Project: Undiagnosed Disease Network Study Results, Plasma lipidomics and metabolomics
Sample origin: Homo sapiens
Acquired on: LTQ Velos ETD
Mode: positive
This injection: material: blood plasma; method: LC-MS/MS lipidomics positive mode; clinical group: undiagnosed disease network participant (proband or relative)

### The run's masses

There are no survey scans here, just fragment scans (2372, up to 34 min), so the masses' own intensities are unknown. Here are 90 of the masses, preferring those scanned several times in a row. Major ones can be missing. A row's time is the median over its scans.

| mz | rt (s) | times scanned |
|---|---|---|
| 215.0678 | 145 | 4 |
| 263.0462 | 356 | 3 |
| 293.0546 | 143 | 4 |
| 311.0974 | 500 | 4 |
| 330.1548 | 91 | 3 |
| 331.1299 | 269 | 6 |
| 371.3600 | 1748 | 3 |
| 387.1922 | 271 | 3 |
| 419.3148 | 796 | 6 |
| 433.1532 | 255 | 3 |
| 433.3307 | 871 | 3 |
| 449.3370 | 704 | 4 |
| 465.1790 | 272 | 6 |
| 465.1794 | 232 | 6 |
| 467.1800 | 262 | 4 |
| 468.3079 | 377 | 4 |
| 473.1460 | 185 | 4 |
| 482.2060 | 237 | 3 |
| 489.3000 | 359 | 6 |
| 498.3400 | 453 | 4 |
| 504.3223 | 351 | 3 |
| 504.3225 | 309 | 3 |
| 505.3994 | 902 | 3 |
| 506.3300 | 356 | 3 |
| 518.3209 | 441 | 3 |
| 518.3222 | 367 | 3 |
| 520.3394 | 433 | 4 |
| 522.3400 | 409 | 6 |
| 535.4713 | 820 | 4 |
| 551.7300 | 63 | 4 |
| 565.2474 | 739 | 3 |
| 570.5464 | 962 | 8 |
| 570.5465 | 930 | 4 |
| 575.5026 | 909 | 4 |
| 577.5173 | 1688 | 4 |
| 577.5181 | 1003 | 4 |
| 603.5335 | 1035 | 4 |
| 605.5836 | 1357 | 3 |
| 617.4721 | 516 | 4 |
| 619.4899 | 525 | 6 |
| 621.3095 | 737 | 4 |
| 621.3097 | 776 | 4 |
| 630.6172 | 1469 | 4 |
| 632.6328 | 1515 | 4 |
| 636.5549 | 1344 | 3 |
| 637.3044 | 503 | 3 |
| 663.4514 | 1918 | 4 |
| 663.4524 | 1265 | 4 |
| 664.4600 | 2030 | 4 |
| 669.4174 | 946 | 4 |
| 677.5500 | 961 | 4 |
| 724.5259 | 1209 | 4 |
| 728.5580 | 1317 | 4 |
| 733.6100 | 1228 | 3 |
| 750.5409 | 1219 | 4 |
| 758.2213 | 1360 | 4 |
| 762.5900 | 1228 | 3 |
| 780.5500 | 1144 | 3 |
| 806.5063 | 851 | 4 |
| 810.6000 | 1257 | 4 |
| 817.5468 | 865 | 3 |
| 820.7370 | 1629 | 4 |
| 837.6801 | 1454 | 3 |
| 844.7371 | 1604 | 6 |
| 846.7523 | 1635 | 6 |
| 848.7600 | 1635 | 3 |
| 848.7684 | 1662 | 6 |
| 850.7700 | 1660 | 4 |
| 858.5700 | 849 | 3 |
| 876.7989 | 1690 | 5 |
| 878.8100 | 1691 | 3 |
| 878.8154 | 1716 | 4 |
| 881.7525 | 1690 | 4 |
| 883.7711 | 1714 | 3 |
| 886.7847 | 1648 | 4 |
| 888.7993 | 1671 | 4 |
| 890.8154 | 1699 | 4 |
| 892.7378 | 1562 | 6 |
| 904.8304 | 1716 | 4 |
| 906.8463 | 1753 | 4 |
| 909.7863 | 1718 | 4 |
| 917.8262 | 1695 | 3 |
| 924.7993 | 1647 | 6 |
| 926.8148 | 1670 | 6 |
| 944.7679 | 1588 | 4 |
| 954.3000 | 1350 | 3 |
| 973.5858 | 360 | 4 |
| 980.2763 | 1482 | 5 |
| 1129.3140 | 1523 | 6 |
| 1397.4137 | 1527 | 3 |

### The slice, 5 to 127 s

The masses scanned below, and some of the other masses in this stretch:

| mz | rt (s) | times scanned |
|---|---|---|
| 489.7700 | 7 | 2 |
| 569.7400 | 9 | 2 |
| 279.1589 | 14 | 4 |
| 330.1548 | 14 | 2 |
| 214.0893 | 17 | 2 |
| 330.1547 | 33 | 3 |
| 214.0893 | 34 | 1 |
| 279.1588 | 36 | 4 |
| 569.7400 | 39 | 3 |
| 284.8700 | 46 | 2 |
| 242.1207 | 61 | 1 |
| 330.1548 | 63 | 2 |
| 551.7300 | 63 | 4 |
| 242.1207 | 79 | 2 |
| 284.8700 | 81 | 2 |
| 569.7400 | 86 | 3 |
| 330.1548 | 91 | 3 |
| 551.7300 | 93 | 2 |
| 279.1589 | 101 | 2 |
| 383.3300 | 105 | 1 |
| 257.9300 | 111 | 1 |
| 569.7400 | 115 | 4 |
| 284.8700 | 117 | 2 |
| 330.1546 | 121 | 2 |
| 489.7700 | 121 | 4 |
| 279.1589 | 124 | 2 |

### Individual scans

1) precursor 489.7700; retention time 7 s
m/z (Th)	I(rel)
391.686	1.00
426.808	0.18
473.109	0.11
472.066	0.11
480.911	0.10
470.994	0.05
Likely inorganic or metal-containing ion. This scan alone may not settle the call. Confidence 0.78.

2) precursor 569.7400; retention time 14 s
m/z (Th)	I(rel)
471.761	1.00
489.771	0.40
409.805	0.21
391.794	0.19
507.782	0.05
Likely inorganic or metal-containing ion. Confidence 0.80.

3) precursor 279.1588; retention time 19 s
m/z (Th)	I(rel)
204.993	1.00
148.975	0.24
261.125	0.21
Best ion formula, uncertain: C16H23O4+. This scan alone may not settle the call. Some main peaks are unassigned, so the spectrum may be mixed.

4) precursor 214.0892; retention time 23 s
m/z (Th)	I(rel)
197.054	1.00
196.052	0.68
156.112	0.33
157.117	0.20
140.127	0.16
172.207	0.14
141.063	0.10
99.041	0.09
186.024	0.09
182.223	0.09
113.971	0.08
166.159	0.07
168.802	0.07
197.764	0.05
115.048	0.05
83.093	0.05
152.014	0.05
Best ion formula, uncertain: C10H16NO2S+. This scan alone may not settle the call. Some main peaks are unassigned, so the spectrum may be mixed.

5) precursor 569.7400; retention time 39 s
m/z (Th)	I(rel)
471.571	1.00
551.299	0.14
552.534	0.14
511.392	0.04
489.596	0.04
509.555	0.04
Likely inorganic or metal-containing ion. This scan alone may not settle the call. Confidence 0.78.

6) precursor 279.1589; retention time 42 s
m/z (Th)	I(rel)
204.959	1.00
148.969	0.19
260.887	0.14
Best ion formula, uncertain: C16H23O4+. This scan alone may not settle the call. Some main peaks are unassigned, so the spectrum may be mixed.

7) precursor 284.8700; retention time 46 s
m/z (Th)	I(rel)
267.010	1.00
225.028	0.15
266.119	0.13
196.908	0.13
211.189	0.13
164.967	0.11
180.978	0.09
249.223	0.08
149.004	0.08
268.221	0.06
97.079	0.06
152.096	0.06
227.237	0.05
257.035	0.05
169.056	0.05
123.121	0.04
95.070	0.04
Likely inorganic or metal-containing ion. This scan alone may not settle the call. Confidence 0.78.

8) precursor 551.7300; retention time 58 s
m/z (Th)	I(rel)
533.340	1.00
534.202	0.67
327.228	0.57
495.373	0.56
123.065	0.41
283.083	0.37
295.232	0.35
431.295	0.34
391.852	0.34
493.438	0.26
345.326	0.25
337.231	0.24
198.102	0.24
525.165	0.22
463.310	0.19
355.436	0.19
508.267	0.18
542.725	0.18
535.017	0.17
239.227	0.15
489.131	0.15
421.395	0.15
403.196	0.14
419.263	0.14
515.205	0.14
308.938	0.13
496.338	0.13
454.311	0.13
Likely inorganic or metal-containing ion. This scan alone may not settle the call. Confidence 0.78.

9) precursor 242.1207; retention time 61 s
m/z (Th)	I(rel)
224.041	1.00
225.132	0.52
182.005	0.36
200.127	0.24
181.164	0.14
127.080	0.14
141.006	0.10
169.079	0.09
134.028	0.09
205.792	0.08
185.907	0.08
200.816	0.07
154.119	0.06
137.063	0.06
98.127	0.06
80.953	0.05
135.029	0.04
Best ion formula, uncertain: C12H20NO2S+. This scan alone may not settle the call. Some main peaks are unassigned, so the spectrum may be mixed.

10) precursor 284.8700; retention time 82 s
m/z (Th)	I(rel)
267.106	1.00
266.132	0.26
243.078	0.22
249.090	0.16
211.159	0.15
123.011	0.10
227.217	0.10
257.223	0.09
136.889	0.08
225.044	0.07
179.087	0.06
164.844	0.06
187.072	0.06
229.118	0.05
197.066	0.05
Likely inorganic or metal-containing ion. This scan alone may not settle the call. Confidence 0.78.

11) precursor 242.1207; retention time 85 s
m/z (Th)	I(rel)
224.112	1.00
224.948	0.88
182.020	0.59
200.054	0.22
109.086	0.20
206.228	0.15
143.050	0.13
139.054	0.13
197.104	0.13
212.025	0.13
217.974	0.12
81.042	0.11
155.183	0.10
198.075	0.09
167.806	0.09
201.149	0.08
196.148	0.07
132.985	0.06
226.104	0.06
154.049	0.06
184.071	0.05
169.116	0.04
Best ion formula, uncertain: C12H20NO2S+. This scan alone may not settle the call. Some main peaks are unassigned, so the spectrum may be mixed.

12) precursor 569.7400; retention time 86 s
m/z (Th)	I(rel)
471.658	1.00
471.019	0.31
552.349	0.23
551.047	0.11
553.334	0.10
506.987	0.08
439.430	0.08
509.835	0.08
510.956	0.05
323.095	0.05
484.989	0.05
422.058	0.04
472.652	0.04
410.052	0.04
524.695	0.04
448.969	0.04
Likely inorganic or metal-containing ion. This scan alone may not settle the call. Confidence 0.78.

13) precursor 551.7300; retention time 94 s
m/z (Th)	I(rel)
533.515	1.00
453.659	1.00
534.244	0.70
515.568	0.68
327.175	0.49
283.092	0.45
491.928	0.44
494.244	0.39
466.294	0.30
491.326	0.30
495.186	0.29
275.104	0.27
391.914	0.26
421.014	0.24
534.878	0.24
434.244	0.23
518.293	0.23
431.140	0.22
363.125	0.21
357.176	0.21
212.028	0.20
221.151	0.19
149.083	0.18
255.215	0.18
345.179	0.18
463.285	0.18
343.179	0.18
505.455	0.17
Likely inorganic or metal-containing ion. This scan alone may not settle the call. Confidence 0.78.

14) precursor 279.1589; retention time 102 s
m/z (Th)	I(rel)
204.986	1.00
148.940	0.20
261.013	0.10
Best ion formula, uncertain: C16H23O4+. This scan alone may not settle the call. Some main peaks are unassigned, so the spectrum may be mixed.

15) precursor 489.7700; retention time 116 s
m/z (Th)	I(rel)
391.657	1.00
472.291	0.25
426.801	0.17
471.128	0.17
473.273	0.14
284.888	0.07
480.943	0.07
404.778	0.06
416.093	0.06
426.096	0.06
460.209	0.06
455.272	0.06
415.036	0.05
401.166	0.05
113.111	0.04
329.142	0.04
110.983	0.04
Likely inorganic or metal-containing ion. This scan alone may not settle the call. Confidence 0.78.

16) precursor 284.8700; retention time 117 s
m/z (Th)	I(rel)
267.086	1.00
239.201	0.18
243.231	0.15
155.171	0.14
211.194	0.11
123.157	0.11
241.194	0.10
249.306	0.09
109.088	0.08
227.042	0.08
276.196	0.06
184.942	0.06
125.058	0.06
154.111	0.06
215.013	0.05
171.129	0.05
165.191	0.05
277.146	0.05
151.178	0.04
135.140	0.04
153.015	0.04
Likely inorganic or metal-containing ion. This scan alone may not settle the call. Confidence 0.78.

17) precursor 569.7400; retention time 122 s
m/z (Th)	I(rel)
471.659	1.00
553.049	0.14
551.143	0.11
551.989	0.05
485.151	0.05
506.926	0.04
Likely inorganic or metal-containing ion. This scan alone may not settle the call. Confidence 0.78.

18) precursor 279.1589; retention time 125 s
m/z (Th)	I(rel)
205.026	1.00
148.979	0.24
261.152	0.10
Best ion formula, uncertain: C16H23O4+. This scan alone may not settle the call. Some main peaks are unassigned, so the spectrum may be mixed.

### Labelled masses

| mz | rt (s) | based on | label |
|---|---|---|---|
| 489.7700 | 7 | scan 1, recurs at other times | probably an inorganic or metal-containing ion (perhaps background, or a peak's tail) |
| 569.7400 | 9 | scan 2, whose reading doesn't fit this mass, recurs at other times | unknown (perhaps background, or a peak's tail) |
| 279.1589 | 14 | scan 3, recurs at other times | tentatively C16H23O4+ (the spectrum may be mixed) (perhaps background, or a peak's tail) |
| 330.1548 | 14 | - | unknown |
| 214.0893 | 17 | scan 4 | tentatively C10H16NO2S+ (the spectrum may be mixed) |
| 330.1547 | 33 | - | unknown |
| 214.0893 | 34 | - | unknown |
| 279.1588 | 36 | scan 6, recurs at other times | tentatively C16H23O4+ (the spectrum may be mixed) (perhaps background, or a peak's tail) |
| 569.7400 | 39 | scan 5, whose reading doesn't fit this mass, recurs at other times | unknown (perhaps background, or a peak's tail) |
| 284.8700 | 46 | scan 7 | probably an inorganic or metal-containing ion |
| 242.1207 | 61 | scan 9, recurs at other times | tentatively C12H20NO2S+ (the spectrum may be mixed) (perhaps background, or a peak's tail) |
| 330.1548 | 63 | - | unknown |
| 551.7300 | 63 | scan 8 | probably an inorganic or metal-containing ion |
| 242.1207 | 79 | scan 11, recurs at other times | tentatively C12H20NO2S+ (the spectrum may be mixed) (perhaps background, or a peak's tail) |
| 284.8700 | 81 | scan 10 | probably an inorganic or metal-containing ion |
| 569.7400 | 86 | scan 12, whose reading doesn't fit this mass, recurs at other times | unknown (perhaps background, or a peak's tail) |
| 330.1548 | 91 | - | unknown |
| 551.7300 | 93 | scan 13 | probably an inorganic or metal-containing ion |
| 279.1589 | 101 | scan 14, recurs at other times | tentatively C16H23O4+ (the spectrum may be mixed) (perhaps background, or a peak's tail) |
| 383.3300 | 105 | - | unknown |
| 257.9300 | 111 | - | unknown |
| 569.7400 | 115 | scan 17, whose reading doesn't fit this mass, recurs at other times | unknown (perhaps background, or a peak's tail) |
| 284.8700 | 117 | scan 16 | probably an inorganic or metal-containing ion |
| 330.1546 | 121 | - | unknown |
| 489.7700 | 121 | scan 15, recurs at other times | probably an inorganic or metal-containing ion (perhaps background, or a peak's tail) |
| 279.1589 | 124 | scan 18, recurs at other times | tentatively C16H23O4+ (the spectrum may be mixed) (perhaps background, or a peak's tail) |